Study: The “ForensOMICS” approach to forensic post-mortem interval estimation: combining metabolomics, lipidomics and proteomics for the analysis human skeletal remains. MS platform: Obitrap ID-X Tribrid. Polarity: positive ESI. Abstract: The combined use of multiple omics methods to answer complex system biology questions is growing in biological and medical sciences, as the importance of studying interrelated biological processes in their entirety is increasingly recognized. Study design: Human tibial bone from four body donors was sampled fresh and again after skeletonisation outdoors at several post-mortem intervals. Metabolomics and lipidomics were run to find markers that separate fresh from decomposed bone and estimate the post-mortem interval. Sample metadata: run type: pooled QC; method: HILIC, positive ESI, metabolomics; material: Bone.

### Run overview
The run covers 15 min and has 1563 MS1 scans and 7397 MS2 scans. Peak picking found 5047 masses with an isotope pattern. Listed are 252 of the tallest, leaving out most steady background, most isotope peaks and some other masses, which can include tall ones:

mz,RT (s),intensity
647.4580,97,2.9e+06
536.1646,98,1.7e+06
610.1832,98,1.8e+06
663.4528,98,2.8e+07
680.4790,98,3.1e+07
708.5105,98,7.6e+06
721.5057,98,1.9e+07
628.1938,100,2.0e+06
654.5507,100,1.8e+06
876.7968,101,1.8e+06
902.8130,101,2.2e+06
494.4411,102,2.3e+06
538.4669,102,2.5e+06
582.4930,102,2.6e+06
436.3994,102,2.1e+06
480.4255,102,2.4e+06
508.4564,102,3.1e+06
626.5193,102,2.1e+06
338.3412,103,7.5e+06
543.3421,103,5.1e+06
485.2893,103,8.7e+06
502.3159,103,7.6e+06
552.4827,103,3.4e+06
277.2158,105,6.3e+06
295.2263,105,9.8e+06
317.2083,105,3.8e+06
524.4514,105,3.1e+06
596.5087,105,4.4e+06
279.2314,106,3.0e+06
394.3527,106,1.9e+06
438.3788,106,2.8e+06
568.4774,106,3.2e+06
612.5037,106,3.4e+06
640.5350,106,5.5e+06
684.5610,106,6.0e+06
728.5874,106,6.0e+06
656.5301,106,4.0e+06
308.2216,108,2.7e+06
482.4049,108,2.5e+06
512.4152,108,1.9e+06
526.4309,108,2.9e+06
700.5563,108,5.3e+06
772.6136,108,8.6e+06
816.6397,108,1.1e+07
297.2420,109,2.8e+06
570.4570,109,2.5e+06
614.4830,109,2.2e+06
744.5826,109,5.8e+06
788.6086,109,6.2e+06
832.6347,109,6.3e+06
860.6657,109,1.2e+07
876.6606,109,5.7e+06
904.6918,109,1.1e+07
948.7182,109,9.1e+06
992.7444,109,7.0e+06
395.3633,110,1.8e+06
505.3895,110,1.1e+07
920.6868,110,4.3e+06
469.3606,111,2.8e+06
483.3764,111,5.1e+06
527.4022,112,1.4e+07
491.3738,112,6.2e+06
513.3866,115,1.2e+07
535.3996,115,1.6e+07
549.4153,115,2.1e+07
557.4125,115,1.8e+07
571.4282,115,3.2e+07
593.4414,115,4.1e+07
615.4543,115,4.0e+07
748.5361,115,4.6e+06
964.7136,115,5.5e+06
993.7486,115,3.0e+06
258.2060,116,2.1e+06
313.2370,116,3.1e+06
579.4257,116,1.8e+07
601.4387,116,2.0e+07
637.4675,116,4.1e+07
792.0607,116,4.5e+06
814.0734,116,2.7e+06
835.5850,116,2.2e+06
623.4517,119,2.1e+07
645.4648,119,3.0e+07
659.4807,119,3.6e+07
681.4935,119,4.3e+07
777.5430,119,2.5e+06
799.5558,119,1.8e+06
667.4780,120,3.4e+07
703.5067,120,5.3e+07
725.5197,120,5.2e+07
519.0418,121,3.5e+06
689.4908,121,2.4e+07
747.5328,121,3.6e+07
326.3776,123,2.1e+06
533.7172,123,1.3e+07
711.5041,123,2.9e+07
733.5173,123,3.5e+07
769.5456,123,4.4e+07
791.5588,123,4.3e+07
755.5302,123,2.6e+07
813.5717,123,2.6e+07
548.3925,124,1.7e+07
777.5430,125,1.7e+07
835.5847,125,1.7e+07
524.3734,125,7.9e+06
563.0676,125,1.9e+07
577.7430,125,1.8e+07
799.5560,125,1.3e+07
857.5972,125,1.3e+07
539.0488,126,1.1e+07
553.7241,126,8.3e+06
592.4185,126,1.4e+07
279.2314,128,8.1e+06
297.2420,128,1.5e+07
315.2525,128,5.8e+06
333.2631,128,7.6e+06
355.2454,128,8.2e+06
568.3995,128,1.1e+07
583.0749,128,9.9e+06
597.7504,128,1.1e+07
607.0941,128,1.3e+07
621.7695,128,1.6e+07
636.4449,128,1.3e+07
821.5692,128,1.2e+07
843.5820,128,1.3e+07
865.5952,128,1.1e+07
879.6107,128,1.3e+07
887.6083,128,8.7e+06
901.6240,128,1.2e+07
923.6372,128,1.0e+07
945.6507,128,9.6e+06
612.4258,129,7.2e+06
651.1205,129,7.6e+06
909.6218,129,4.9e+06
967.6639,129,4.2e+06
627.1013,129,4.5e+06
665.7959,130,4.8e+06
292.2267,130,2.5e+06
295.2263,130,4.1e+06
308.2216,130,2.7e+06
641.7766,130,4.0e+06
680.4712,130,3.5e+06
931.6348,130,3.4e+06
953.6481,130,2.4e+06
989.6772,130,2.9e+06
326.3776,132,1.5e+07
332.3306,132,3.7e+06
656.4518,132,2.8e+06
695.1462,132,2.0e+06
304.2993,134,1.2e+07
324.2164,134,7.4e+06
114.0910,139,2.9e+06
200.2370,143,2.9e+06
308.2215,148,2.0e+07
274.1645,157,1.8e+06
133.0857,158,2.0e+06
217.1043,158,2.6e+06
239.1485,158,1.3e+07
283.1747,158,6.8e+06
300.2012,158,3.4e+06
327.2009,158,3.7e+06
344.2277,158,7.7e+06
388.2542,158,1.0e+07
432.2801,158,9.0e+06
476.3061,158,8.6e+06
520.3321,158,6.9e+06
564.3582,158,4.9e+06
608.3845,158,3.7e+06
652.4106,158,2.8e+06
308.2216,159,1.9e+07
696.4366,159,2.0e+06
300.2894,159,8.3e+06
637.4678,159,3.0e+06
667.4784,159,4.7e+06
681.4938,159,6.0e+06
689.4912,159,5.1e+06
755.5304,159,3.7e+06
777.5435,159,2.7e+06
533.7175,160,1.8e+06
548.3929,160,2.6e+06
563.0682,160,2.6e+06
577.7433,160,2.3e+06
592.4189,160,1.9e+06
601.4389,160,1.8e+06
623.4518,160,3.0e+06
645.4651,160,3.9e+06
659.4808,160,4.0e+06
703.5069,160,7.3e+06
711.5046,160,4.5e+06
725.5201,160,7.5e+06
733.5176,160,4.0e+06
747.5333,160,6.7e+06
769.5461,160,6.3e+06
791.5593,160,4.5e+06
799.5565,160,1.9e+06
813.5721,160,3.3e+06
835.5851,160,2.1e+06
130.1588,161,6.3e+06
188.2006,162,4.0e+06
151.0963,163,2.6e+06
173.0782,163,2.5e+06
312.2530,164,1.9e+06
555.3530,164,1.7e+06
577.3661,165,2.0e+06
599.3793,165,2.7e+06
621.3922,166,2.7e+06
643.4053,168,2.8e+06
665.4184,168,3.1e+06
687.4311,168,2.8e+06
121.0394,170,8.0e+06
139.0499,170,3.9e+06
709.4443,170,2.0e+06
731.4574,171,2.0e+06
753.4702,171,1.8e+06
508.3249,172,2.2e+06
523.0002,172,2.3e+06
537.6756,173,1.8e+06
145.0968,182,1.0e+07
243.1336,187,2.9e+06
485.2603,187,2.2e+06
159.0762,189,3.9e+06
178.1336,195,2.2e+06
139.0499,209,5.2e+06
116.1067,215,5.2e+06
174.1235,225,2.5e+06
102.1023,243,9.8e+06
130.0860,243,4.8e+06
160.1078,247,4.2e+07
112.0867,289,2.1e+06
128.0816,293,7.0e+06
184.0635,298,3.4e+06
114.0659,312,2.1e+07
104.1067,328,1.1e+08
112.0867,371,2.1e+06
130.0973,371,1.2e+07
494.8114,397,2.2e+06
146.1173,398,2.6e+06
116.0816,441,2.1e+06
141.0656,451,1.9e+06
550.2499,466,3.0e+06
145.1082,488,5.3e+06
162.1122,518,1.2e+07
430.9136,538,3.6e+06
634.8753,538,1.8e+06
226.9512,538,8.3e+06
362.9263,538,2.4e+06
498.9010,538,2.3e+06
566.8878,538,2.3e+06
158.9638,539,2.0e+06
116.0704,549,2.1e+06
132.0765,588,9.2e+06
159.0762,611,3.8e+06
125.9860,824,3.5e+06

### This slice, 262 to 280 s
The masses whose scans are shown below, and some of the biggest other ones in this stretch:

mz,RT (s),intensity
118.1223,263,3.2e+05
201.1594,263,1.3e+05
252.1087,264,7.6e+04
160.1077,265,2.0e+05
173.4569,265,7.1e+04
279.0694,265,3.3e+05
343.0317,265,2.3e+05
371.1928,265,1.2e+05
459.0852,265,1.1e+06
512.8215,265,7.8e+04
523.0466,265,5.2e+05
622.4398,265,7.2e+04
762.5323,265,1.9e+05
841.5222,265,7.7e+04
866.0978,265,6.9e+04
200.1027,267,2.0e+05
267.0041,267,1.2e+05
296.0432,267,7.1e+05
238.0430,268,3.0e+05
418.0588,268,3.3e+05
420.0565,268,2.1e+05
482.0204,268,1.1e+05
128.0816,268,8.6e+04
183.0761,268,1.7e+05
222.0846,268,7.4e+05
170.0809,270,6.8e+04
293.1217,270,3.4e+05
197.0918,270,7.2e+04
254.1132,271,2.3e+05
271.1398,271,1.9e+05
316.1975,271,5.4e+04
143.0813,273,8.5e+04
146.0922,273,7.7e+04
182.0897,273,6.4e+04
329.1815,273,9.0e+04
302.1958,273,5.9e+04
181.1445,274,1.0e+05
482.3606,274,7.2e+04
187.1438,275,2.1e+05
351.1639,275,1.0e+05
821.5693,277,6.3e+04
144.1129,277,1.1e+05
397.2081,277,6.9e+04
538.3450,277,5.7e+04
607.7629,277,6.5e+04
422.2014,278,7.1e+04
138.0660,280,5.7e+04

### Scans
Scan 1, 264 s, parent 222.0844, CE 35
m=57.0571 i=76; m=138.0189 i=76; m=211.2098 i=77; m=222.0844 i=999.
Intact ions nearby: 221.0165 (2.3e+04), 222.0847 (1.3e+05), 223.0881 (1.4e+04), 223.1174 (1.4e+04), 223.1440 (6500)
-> Likely formula C8H13N3O3 ([M+Na]+, ion C8H13N3NaO3+). This ion alone may not settle the call. Confidence 0.90.
Annotated peaks:
- 222.0844 = C8H13N3NaO3+ (precursor)
- 138.0189 = C6H4NO3+

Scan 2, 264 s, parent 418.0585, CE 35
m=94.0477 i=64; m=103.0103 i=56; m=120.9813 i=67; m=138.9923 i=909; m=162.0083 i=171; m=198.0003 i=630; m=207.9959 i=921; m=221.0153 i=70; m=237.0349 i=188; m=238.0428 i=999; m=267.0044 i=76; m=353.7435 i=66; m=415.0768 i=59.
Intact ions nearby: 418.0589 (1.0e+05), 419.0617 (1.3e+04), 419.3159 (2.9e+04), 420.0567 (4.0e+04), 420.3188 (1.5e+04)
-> Reads as metal adduct ion. Confidence 0.74.

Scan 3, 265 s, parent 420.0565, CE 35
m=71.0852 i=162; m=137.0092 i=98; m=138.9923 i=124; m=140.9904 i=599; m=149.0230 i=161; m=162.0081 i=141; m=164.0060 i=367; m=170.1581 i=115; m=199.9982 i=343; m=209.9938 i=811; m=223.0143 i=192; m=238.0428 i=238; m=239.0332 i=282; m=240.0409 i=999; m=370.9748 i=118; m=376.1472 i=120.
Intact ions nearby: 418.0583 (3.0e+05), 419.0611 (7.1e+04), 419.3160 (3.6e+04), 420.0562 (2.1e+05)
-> Formula candidates: C12H20KN3O9P+ 0.16.

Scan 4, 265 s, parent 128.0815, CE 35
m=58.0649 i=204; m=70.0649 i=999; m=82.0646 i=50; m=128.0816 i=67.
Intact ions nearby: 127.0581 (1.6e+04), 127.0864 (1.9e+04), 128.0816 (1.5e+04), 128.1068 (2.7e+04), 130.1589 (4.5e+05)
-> Likely formula C5H9N3O ([M+H]+, ion C5H10N3O+). Confidence 0.79. The spectrum may be mixed.
Annotated peaks:
- 128.0816 = C5H10N3O+ (precursor)
- 70.0649 = C4H8N+ loss of CH2N2O
- 58.0649 = C3H8N+ loss of C2H2N2O

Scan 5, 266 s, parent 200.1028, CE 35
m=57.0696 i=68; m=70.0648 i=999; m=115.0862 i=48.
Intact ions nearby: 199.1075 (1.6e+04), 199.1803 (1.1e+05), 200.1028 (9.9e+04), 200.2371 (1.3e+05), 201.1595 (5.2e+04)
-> Elutes with scan 1, and the two masses fit one molecule, C8H13N3O3, as [M+Na]+ there and [M+H]+ here. That would make the ion C8H14N3O3+.
Structure candidates for C8H13N3O3 [M+H]+, most likely first:
- 0.42 1-(2-formamidoacetyl)pyrrolidine-2-carboxamide, NC(=O)C1CCCN1C(=O)CNC=O
- 0.58 none of these
Annotated peaks:
- 115.0862 = C5H11N2O+ loss of C3H3NO2
- 70.0648 = C4H8N+
- 57.0696 = C4H9+

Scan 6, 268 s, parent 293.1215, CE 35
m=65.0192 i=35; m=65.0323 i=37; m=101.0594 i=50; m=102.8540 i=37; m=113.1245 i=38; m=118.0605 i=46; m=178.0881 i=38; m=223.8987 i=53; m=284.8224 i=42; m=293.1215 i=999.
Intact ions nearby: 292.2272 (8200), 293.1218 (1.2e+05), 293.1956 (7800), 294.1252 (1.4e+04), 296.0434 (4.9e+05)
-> Best ion formula, uncertain: C11H18N4NaO4+. A better scan would help confirm this.

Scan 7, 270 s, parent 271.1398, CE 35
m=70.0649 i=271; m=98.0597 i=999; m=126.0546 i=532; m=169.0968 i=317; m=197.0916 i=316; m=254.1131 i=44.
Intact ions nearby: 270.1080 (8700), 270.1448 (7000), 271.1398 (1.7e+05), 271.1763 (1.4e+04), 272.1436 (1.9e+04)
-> Likely formula C11H18N4O4 ([M+H]+, ion C11H19N4O4+). Confidence 0.99. Likely class: Carboxylic acids and derivatives.
Structure candidates for C11H18N4O4 [M+H]+, most likely first:
- 0.15 CC(NC(=O)C1CCCN1C=O)C(=O)NCC(N)=O (in silico)
- 0.85 none of these
Annotated peaks:
- 254.1131 = C11H16N3O4+ loss of NH3
- 197.0916 = C9H13N2O3+ loss of C2H6N2O
- 169.0968 = C8H13N2O2+
- 126.0546 = C6H8NO2+
- 98.0597 = C5H8NO+
- 70.0649 = C4H8N+

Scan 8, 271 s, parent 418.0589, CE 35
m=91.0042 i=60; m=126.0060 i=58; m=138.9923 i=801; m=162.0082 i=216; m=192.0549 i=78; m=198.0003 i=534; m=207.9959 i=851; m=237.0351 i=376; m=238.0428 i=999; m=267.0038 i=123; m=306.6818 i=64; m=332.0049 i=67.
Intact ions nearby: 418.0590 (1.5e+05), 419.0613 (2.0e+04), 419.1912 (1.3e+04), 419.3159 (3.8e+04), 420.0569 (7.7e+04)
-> Reads as metal adduct ion. Confidence 0.74.

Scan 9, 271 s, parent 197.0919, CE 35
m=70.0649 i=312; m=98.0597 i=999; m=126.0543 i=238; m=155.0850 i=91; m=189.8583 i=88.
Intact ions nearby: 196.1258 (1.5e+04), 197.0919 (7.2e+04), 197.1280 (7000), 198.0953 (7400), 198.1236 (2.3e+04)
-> Elutes with scan 7, whose fragments include this mass, so it may be a piece broken off in the ion source. Going by this scan only: Ion formula C9H13N2O3+; adduct and structure open. Confidence 0.99.
Structure candidates for C9H14N2O4 [M+H-H2O]+, most likely first:
- 0.23 2-[[2-(2-oxopyrrolidin-1-yl)acetyl]amino]propanoic acid, CC(NC(=O)CN1CCCC1=O)C(=O)O
- 0.77 none of these
Annotated peaks:
- 126.0543 = C6H8NO2+ loss of C3H5NO
- 98.0597 = C5H8NO+ loss of C4H5NO2
- 70.0649 = C4H8N+

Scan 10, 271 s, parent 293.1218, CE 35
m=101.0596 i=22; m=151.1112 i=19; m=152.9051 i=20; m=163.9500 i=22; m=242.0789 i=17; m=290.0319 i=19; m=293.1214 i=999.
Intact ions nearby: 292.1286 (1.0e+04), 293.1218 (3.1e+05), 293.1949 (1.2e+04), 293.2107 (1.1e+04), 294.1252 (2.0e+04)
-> Elutes with scan 7, and the two masses fit one molecule, C11H18N4O4, as [M+H]+ there and [M+Na]+ here. That would make the ion C11H18N4NaO4+.

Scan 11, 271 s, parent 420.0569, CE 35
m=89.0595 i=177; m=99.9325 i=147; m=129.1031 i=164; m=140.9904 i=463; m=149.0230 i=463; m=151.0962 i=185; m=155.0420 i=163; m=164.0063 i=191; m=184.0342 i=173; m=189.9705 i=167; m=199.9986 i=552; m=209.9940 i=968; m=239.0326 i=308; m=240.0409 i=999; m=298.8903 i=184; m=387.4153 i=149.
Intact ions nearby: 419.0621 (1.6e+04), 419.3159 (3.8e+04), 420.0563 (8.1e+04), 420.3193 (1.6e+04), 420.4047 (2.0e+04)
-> Not annotated.

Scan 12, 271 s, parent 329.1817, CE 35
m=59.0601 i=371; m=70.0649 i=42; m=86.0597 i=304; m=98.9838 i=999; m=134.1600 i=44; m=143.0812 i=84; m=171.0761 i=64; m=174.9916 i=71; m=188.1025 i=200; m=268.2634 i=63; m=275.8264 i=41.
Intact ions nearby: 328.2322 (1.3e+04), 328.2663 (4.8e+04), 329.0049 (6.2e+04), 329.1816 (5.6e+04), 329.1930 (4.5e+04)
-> Best ion formula, uncertain: C14H25N4O5+. Some main peaks are unassigned, so the spectrum may be mixed. The spectrum may be mixed.

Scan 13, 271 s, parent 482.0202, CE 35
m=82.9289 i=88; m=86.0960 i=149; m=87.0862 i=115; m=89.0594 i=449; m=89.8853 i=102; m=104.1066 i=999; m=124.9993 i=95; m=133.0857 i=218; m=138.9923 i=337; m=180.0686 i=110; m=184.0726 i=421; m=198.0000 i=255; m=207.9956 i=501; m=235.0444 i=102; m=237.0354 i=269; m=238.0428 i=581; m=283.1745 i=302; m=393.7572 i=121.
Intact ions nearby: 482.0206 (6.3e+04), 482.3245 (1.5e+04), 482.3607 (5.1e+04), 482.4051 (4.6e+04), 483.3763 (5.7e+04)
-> Unassigned. The spectrum may be mixed.

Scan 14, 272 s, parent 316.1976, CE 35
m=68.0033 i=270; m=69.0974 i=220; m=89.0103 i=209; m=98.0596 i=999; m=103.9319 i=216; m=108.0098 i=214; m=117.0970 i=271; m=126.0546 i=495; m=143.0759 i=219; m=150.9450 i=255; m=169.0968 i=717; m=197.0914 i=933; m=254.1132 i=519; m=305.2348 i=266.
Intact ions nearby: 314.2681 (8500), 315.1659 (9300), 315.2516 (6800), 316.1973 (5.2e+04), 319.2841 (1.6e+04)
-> Unassigned.

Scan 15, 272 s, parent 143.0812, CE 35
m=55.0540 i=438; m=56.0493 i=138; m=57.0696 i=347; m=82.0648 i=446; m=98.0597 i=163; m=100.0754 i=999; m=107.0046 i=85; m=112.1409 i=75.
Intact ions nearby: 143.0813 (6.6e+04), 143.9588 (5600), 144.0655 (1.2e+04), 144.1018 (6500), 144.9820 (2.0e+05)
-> Likely formula C6H10N2O2 ([M+H]+, ion C6H11N2O2+). Confidence 0.76.
Annotated peaks:
- 100.0754 = C5H10NO+ loss of HNCO
- 98.0597 = C5H8NO+ loss of CH3NO
- 82.0648 = C5H8N+ loss of CH3NO2
- 57.0696 = C4H9+ loss of C2H2N2O2
- 56.0493 = C3H6N+ loss of C3H5NO2
- 55.0540 = C4H7+ loss of C2H4N2O2

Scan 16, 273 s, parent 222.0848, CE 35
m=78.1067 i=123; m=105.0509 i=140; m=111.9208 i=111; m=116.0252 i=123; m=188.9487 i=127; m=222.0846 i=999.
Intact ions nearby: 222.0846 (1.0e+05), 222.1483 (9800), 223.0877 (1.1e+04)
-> Ion formula C8H13N3NaO3+; adduct and structure open. This ion alone may not settle the call.

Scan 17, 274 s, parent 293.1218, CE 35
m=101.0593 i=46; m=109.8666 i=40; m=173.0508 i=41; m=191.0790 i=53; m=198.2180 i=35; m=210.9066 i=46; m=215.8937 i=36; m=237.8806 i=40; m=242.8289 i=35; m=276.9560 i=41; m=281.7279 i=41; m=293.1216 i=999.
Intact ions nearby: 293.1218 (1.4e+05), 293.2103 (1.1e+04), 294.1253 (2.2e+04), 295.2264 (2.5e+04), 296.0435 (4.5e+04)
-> Comes out with scan 7, and together they fit one molecule, C11H18N4O4, as [M+H]+ there and [M+Na]+ here. The ion is then C11H18N4NaO4+.

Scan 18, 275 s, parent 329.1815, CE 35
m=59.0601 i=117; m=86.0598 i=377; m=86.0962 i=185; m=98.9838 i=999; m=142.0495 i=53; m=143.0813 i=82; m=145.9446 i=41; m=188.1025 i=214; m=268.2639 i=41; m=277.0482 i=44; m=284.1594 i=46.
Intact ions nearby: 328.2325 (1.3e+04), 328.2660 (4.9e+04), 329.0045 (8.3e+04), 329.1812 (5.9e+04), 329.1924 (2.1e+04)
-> Best ion formula, uncertain: C14H25N4O5+. Some main peaks are unassigned, so the spectrum may be mixed. The spectrum may be mixed.

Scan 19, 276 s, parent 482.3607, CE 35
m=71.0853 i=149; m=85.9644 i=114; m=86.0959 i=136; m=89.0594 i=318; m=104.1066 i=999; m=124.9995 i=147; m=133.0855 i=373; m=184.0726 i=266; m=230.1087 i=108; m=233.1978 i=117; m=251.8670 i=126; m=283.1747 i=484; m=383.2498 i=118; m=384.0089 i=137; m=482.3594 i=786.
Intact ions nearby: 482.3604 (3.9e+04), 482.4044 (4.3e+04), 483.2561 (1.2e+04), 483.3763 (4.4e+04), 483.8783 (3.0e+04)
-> Tentatively the lipid LPC O-16:0 (C24H52NO6P, [M+H]+). Confidence 0.68. The spectrum may be mixed.
Annotated peaks:
- 482.3594 = C24H53NO6P+ (precursor)
- 184.0726 = C5H15NO4P+
- 124.9995 = C2H6O4P+
- 104.1066 = C5H14NO+
- 86.0959 = C5H12N+
- 71.0853 = C5H11+

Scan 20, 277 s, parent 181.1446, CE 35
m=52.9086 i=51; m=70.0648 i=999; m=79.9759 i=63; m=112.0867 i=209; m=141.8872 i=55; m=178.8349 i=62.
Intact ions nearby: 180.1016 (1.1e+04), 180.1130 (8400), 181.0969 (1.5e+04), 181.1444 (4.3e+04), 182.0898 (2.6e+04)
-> Likely formula C9H16N4 ([M+H]+, ion C9H17N4+). Confidence 0.82.
Annotated peaks:
- 112.0867 = C5H10N3+ loss of C4H7N
- 70.0648 = C4H8N+

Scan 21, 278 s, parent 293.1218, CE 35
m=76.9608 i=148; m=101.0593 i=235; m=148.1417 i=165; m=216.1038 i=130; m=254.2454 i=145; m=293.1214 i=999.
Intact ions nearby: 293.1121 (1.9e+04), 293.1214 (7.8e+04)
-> Appears at about the same time as scan 7, and together they fit one molecule, C11H18N4O4, as [M+H]+ there and [M+Na]+ here. So this ion is probably C11H18N4NaO4+.

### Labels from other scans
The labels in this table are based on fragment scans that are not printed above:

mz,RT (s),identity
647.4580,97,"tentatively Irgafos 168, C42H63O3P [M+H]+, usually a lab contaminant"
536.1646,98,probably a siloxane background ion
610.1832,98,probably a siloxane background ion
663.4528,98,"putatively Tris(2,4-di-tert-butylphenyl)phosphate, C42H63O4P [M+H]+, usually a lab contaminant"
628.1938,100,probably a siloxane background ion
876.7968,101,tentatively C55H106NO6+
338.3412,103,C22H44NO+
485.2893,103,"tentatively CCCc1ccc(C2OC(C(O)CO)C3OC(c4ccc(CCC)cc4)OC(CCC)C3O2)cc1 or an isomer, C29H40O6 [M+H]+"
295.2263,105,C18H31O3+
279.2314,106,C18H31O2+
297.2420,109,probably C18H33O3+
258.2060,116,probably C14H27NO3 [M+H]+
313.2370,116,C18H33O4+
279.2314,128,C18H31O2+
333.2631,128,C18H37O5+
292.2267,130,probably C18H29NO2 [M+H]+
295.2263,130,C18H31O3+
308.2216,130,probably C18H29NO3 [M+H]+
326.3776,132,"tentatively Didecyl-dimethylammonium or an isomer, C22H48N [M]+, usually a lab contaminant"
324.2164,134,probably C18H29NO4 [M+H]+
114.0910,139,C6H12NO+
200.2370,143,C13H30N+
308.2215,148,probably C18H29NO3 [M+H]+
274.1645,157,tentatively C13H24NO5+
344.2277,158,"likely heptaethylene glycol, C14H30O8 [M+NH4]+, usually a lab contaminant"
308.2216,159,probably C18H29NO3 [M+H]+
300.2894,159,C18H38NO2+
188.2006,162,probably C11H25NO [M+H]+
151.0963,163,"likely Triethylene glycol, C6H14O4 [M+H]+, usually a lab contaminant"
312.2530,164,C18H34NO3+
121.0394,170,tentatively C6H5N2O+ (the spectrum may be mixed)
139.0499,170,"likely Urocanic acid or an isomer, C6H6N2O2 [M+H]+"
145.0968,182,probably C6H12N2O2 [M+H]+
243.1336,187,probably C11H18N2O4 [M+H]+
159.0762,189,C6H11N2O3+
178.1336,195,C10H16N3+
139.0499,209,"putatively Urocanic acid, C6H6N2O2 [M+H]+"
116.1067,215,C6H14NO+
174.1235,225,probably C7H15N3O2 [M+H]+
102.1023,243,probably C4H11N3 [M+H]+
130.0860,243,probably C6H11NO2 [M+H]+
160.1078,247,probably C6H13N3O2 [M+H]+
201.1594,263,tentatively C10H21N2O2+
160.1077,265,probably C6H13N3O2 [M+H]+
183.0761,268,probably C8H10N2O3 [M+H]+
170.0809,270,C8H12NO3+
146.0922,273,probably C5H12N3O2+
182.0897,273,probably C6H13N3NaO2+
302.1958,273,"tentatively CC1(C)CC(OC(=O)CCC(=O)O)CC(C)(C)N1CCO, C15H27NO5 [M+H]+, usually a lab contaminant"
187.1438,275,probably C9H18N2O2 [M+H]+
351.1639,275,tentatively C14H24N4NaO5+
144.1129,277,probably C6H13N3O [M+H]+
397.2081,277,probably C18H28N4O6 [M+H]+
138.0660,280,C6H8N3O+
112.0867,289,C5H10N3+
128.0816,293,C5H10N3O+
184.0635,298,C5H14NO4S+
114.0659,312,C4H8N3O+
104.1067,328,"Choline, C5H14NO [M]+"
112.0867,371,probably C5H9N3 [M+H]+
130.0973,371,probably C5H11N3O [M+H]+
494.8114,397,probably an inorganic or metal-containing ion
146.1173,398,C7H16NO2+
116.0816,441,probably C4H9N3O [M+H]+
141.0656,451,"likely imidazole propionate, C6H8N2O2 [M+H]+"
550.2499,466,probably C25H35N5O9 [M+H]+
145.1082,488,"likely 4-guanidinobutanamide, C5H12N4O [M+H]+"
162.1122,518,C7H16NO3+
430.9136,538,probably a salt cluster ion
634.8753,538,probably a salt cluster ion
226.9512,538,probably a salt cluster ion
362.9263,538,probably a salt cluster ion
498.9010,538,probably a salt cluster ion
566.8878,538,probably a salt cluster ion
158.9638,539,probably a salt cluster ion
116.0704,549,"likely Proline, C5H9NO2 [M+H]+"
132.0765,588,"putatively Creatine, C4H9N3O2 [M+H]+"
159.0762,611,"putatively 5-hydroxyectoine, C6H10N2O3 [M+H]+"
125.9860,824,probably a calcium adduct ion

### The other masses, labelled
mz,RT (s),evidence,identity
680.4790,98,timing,"probably [M+NH4]+ of the molecule that gives 663.4528 (putatively Tris(2,4-di-tert-butylphenyl)phosphate), usually a lab contaminant"
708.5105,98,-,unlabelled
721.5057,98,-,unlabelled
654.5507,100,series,"probably a PEG-type polymer or detergent, one of a series with steps of C2H4O"
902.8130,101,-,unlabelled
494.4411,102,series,"probably a PEG-type polymer or detergent, one of a series with steps of C2H4O"
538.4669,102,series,"probably a PEG-type polymer or detergent, one of a series with steps of C2H4O"
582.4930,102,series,"probably a PEG-type polymer or detergent, one of a series with steps of C2H4O"
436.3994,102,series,"probably a PEG-type polymer or detergent, one of a series with steps of C2H4O"
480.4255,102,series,"probably a PEG-type polymer or detergent, one of a series with steps of C2H4O"
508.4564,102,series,"probably a PEG-type polymer or detergent, one of a series with steps of C2H4O"
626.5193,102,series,"probably a PEG-type polymer or detergent, one of a series with steps of C2H4O"
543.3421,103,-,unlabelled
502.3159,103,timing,probably [M+NH4]+ of the molecule that gives 485.2893 (C29H40O6)
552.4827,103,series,"probably a PEG-type polymer or detergent, one of a series with steps of C2H4O"
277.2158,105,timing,probably [M+H-H2O]+ of the molecule that gives 295.2263 (C18H30O3)
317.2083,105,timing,probably [M+Na]+ of the molecule that gives 295.2263 (C18H30O3)
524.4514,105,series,"probably a PEG-type polymer or detergent, one of a series with steps of C2H4O"
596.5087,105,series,"probably a PEG-type polymer or detergent, one of a series with steps of C2H4O"
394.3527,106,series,"probably a PEG-type polymer or detergent, one of a series with steps of C2H4O"
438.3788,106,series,"probably a PEG-type polymer or detergent, one of a series with steps of C2H4O"
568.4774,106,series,"probably a PEG-type polymer or detergent, one of a series with steps of C2H4O"
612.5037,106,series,"probably a PEG-type polymer or detergent, one of a series with steps of C2H4O"
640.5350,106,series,"probably a PEG-type polymer or detergent, one of a series with steps of C2H4O"
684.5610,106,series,"probably a PEG-type polymer or detergent, one of a series with steps of C2H4O"
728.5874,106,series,"probably a PEG-type polymer or detergent, one of a series with steps of C2H4O"
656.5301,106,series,"probably a PEG-type polymer or detergent, one of a series with steps of C2H4O"
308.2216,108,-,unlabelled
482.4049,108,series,"probably a PEG-type polymer or detergent, one of a series with steps of C2H4O"
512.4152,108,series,"probably a PEG-type polymer or detergent, one of a series with steps of C2H4O"
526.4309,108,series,"probably a PEG-type polymer or detergent, one of a series with steps of C2H4O"
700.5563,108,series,"probably a PEG-type polymer or detergent, one of a series with steps of C2H4O"
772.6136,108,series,"probably a PEG-type polymer or detergent, one of a series with steps of C2H4O"
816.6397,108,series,"probably a PEG-type polymer or detergent, one of a series with steps of C2H4O"
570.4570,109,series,"probably a PEG-type polymer or detergent, one of a series with steps of C2H4O"
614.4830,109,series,"probably a PEG-type polymer or detergent, one of a series with steps of C2H4O"
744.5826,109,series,"probably a PEG-type polymer or detergent, one of a series with steps of C2H4O"
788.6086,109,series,"probably a PEG-type polymer or detergent, one of a series with steps of C2H4O"
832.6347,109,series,"probably a PEG-type polymer or detergent, one of a series with steps of C2H4O"
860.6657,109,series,"probably a PEG-type polymer or detergent, one of a series with steps of C2H4O"
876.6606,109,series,"probably a PEG-type polymer or detergent, one of a series with steps of C2H4O"
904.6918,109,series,"probably a PEG-type polymer or detergent, one of a series with steps of C2H4O"
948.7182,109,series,"probably a PEG-type polymer or detergent, one of a series with steps of C2H4O"
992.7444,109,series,"probably a PEG-type polymer or detergent, one of a series with steps of C2H4O"
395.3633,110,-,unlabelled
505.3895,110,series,"probably a PEG-type polymer or detergent, one of a series with steps of C2H4O"
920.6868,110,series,"probably a PEG-type polymer or detergent, one of a series with steps of C2H4O"
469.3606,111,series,"probably a PEG-type polymer or detergent, one of a series with steps of C2H4O"
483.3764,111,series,"probably a PEG-type polymer or detergent, one of a series with steps of C2H4O"
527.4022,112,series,"probably a PEG-type polymer or detergent, one of a series with steps of C2H4O"
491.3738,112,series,"probably a PEG-type polymer or detergent, one of a series with steps of C2H4O"
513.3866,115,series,"probably a PEG-type polymer or detergent, one of a series with steps of C2H4O"
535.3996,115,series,"probably a PEG-type polymer or detergent, one of a series with steps of C2H4O"
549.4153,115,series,"probably a PEG-type polymer or detergent, one of a series with steps of C2H4O"
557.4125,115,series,"probably a PEG-type polymer or detergent, one of a series with steps of C2H4O"
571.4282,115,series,"probably a PEG-type polymer or detergent, one of a series with steps of C2H4O"
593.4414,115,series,"probably a PEG-type polymer or detergent, one of a series with steps of C2H4O"
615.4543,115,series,"probably a PEG-type polymer or detergent, one of a series with steps of C2H4O"
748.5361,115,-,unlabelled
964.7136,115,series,"probably a PEG-type polymer or detergent, one of a series with steps of C2H4O"
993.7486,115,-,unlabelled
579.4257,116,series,"probably a PEG-type polymer or detergent, one of a series with steps of C2H4O"
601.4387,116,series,"probably a PEG-type polymer or detergent, one of a series with steps of C2H4O"
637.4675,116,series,"probably a PEG-type polymer or detergent, one of a series with steps of C2H4O"
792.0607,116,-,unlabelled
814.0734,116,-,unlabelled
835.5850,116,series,"probably a PEG-type polymer or detergent, one of a series with steps of C2H4O"
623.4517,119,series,"probably a PEG-type polymer or detergent, one of a series with steps of C2H4O"
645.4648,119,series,"probably a PEG-type polymer or detergent, one of a series with steps of C2H4O"
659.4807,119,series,"probably a PEG-type polymer or detergent, one of a series with steps of C2H4O"
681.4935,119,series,"probably a PEG-type polymer or detergent, one of a series with steps of C2H4O"
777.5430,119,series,"probably a PEG-type polymer or detergent, one of a series with steps of C2H4O"
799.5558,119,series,"probably a PEG-type polymer or detergent, one of a series with steps of C2H4O"
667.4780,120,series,"probably a PEG-type polymer or detergent, one of a series with steps of C2H4O"
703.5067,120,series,"probably a PEG-type polymer or detergent, one of a series with steps of C2H4O"
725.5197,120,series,"probably a PEG-type polymer or detergent, one of a series with steps of C2H4O"
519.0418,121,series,"probably a PEG-type polymer or detergent, one of a series with steps of C2H4O"
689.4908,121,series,"probably a PEG-type polymer or detergent, one of a series with steps of C2H4O"
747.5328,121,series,"probably a PEG-type polymer or detergent, one of a series with steps of C2H4O"
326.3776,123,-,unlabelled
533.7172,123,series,"probably a PEG-type polymer or detergent, one of a series with steps of C2H4O"
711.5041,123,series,"probably a PEG-type polymer or detergent, one of a series with steps of C2H4O"
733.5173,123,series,"probably a PEG-type polymer or detergent, one of a series with steps of C2H4O"
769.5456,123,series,"probably a PEG-type polymer or detergent, one of a series with steps of C2H4O"
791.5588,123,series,"probably a PEG-type polymer or detergent, one of a series with steps of C2H4O"
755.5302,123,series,"probably a PEG-type polymer or detergent, one of a series with steps of C2H4O"
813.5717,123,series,"probably a PEG-type polymer or detergent, one of a series with steps of C2H4O"
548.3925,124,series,"probably a PEG-type polymer or detergent, one of a series with steps of C2H4O"
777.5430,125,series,"probably a PEG-type polymer or detergent, one of a series with steps of C2H4O"
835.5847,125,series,"probably a PEG-type polymer or detergent, one of a series with steps of C2H4O"
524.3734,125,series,"probably a PEG-type polymer or detergent, one of a series with steps of C2H4O"
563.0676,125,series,"probably a PEG-type polymer or detergent, one of a series with steps of C2H4O"
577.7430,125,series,"probably a PEG-type polymer or detergent, one of a series with steps of C2H4O"
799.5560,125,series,"probably a PEG-type polymer or detergent, one of a series with steps of C2H4O"
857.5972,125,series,"probably a PEG-type polymer or detergent, one of a series with steps of C2H4O"
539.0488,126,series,"probably a PEG-type polymer or detergent, one of a series with steps of C2H4O"
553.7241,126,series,"probably a PEG-type polymer or detergent, one of a series with steps of C2H4O"
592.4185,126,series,"probably a PEG-type polymer or detergent, one of a series with steps of C2H4O"
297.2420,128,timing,probably [M+H-2H2O]+ of the molecule that gives 333.2631 (C18H36O5)
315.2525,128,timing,probably [M+H-H2O]+ of the molecule that gives 333.2631 (C18H36O5)
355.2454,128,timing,probably [M+Na]+ of the molecule that gives 333.2631 (C18H36O5)
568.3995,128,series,"probably a PEG-type polymer or detergent, one of a series with steps of C2H4O"
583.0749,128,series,"probably a PEG-type polymer or detergent, one of a series with steps of C2H4O"
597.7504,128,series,"probably a PEG-type polymer or detergent, one of a series with steps of C2H4O"
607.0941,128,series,"probably a PEG-type polymer or detergent, one of a series with steps of C2H4O"
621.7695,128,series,"probably a PEG-type polymer or detergent, one of a series with steps of C2H4O"
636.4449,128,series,"probably a PEG-type polymer or detergent, one of a series with steps of C2H4O"
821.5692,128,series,"probably a PEG-type polymer or detergent, one of a series with steps of C2H4O"
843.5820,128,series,"probably a PEG-type polymer or detergent, one of a series with steps of C2H4O"
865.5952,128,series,"probably a PEG-type polymer or detergent, one of a series with steps of C2H4O"
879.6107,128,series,"probably a PEG-type polymer or detergent, one of a series with steps of C2H4O"
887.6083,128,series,"probably a PEG-type polymer or detergent, one of a series with steps of C2H4O"
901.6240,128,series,"probably a PEG-type polymer or detergent, one of a series with steps of C2H4O"
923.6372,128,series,"probably a PEG-type polymer or detergent, one of a series with steps of C2H4O"
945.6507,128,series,"probably a PEG-type polymer or detergent, one of a series with steps of C2H4O"
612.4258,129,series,"probably a PEG-type polymer or detergent, one of a series with steps of C2H4O"
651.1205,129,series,"probably a PEG-type polymer or detergent, one of a series with steps of C2H4O"
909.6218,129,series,"probably a PEG-type polymer or detergent, one of a series with steps of C2H4O"
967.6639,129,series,"probably a PEG-type polymer or detergent, one of a series with steps of C2H4O"
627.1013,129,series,"probably a PEG-type polymer or detergent, one of a series with steps of C2H4O"
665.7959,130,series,"probably a PEG-type polymer or detergent, one of a series with steps of C2H4O"
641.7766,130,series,"probably a PEG-type polymer or detergent, one of a series with steps of C2H4O"
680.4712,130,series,"probably a PEG-type polymer or detergent, one of a series with steps of C2H4O"
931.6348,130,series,"probably a PEG-type polymer or detergent, one of a series with steps of C2H4O"
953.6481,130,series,"probably a PEG-type polymer or detergent, one of a series with steps of C2H4O"
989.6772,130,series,"probably a PEG-type polymer or detergent, one of a series with steps of C2H4O"
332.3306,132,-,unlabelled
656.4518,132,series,"probably a PEG-type polymer or detergent, one of a series with steps of C2H4O"
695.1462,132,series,"probably a PEG-type polymer or detergent, one of a series with steps of C2H4O"
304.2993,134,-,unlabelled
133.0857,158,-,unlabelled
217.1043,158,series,"probably a PEG-type polymer or detergent, one of a series with steps of C2H4O"
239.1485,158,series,"probably a PEG-type polymer or detergent, one of a series with steps of C2H4O"
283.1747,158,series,"probably a PEG-type polymer or detergent, one of a series with steps of C2H4O"
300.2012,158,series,"probably a PEG-type polymer or detergent, one of a series with steps of C2H4O"
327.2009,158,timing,"probably [M+H]+ of the molecule that gives 344.2277 (likely heptaethylene glycol), usually a lab contaminant"
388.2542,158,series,"probably a PEG-type polymer or detergent, one of a series with steps of C2H4O"
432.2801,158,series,"probably a PEG-type polymer or detergent, one of a series with steps of C2H4O"
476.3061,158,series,"probably a PEG-type polymer or detergent, one of a series with steps of C2H4O"
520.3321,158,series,"probably a PEG-type polymer or detergent, one of a series with steps of C2H4O"
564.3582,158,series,"probably a PEG-type polymer or detergent, one of a series with steps of C2H4O"
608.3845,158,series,"probably a PEG-type polymer or detergent, one of a series with steps of C2H4O"
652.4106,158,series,"probably a PEG-type polymer or detergent, one of a series with steps of C2H4O"
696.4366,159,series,"probably a PEG-type polymer or detergent, one of a series with steps of C2H4O"
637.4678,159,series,"probably a PEG-type polymer or detergent, one of a series with steps of C2H4O"
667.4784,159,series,"probably a PEG-type polymer or detergent, one of a series with steps of C2H4O"
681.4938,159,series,"probably a PEG-type polymer or detergent, one of a series with steps of C2H4O"
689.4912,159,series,"probably a PEG-type polymer or detergent, one of a series with steps of C2H4O"
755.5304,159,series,"probably a PEG-type polymer or detergent, one of a series with steps of C2H4O"
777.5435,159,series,"probably a PEG-type polymer or detergent, one of a series with steps of C2H4O"
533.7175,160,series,"probably a PEG-type polymer or detergent, one of a series with steps of C2H4O"
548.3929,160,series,"probably a PEG-type polymer or detergent, one of a series with steps of C2H4O"
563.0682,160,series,"probably a PEG-type polymer or detergent, one of a series with steps of C2H4O"
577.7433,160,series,"probably a PEG-type polymer or detergent, one of a series with steps of C2H4O"
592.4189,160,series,"probably a PEG-type polymer or detergent, one of a series with steps of C2H4O"
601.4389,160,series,"probably a PEG-type polymer or detergent, one of a series with steps of C2H4O"
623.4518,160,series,"probably a PEG-type polymer or detergent, one of a series with steps of C2H4O"
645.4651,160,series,"probably a PEG-type polymer or detergent, one of a series with steps of C2H4O"
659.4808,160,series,"probably a PEG-type polymer or detergent, one of a series with steps of C2H4O"
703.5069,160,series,"probably a PEG-type polymer or detergent, one of a series with steps of C2H4O"
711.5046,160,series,"probably a PEG-type polymer or detergent, one of a series with steps of C2H4O"
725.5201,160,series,"probably a PEG-type polymer or detergent, one of a series with steps of C2H4O"
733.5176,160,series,"probably a PEG-type polymer or detergent, one of a series with steps of C2H4O"
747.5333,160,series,"probably a PEG-type polymer or detergent, one of a series with steps of C2H4O"
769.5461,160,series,"probably a PEG-type polymer or detergent, one of a series with steps of C2H4O"
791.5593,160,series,"probably a PEG-type polymer or detergent, one of a series with steps of C2H4O"
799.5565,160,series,"probably a PEG-type polymer or detergent, one of a series with steps of C2H4O"
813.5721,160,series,"probably a PEG-type polymer or detergent, one of a series with steps of C2H4O"
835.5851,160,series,"probably a PEG-type polymer or detergent, one of a series with steps of C2H4O"
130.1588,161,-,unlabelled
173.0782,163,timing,"probably [M+Na]+ of the molecule that gives 151.0963 (likely Triethylene glycol), usually a lab contaminant"
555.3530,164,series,"probably a PEG-type polymer or detergent, one of a series with steps of C2H4O"
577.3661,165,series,"probably a PEG-type polymer or detergent, one of a series with steps of C2H4O"
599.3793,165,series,"probably a PEG-type polymer or detergent, one of a series with steps of C2H4O"
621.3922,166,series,"probably a PEG-type polymer or detergent, one of a series with steps of C2H4O"
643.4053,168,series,"probably a PEG-type polymer or detergent, one of a series with steps of C2H4O"
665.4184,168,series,"probably a PEG-type polymer or detergent, one of a series with steps of C2H4O"
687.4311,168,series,"probably a PEG-type polymer or detergent, one of a series with steps of C2H4O"
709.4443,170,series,"probably a PEG-type polymer or detergent, one of a series with steps of C2H4O"
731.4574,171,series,"probably a PEG-type polymer or detergent, one of a series with steps of C2H4O"
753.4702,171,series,"probably a PEG-type polymer or detergent, one of a series with steps of C2H4O"
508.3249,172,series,"probably a PEG-type polymer or detergent, one of a series with steps of C2H4O"
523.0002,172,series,"probably a PEG-type polymer or detergent, one of a series with steps of C2H4O"
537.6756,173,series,"probably a PEG-type polymer or detergent, one of a series with steps of C2H4O"
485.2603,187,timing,probably [2M+H]+ of the molecule that gives 243.1336 (C11H18N2O4)
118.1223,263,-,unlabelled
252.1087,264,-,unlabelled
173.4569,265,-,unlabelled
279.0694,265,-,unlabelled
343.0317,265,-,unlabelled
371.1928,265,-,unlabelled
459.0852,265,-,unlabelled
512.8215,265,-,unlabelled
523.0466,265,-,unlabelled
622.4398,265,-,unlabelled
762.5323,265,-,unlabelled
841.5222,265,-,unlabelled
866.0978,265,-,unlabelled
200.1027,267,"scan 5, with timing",probably [M+H]+ of the molecule that gives 222.0846 (C8H13N3O3)
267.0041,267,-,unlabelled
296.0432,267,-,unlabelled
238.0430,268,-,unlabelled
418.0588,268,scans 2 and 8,probably a metal adduct ion
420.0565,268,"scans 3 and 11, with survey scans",probably an isotope peak of 418.0588
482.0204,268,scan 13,unlabelled
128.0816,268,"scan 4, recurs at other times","probably C5H9N3O [M+H]+ (the spectrum may be mixed) (perhaps background, or a peak's tail)"
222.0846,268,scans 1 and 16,probably C8H13N3O3 [M+Na]+
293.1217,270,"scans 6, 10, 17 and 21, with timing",probably [M+Na]+ of the molecule that gives 271.1398 (C11H18N4O4)
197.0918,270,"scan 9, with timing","C9H13N2O3+, probably an in-source fragment of the molecule that gives 271.1398 (C11H18N4O4)"
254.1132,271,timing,probably [M+H-NH3]+ of the molecule that gives 271.1398 (C11H18N4O4)
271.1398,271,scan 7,probably C11H18N4O4 [M+H]+
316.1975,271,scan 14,unlabelled
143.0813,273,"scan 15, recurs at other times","probably C6H10N2O2 [M+H]+ (perhaps background, or a peak's tail)"
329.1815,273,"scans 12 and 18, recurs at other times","tentatively C14H25N4O5+ (the spectrum may be mixed) (perhaps background, or a peak's tail)"
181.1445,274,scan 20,probably C9H16N4 [M+H]+
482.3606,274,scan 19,"tentatively LPC O-16:0, C24H52NO6P [M+H]+ (the spectrum may be mixed)"
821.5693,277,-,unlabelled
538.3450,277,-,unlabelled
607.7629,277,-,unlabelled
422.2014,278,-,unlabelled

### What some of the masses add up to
- At 98 s, 2 masses probably come from one molecule, putatively Tris(2,4-di-tert-butylphenyl)phosphate (C42H63O4P), usually a lab contaminant: 663.4528 [M+H]+ and 680.4790 [M+NH4]+.
- At 103 s, 2 masses probably come from one molecule, tentatively CCCc1ccc(C2OC(C(O)CO)C3OC(c4ccc(CCC)cc4)OC(CCC)C3O2)cc1 or an isomer (C29H40O6): 485.2893 [M+H]+ and 502.3159 [M+NH4]+.
- At 105 s, 3 masses probably come from one molecule, C18H30O3: 295.2263 [M+H]+, 317.2083 [M+Na]+ and 277.2158 [M+H-H2O]+.
- At 128 s, 4 masses probably come from one molecule, C18H36O5: 333.2631 [M+H]+, 355.2454 [M+Na]+, 315.2525 [M+H-H2O]+ and 297.2420 [M+H-2H2O]+.
- At 158 s, 2 masses probably come from one molecule, likely heptaethylene glycol (C14H30O8), usually a lab contaminant: 344.2277 [M+NH4]+ and 327.2009 [M+H]+.
- At 163 s, 2 masses probably come from one molecule, likely Triethylene glycol (C6H14O4), usually a lab contaminant: 151.0963 [M+H]+ and 173.0782 [M+Na]+.
- At 187 s, 2 masses probably come from one molecule, C11H18N2O4: 243.1336 [M+H]+ and 485.2603 [2M+H]+.
- At 268 s, 2 masses probably come from one molecule, C8H13N3O3: 222.0846 [M+Na]+ and 200.1027 [M+H]+.
- At 271 s, 4 masses probably come from one molecule, C11H18N4O4: 271.1398 [M+H]+, 293.1217 [M+Na]+, 254.1132 [M+H-NH3]+ and 197.0918 fragment.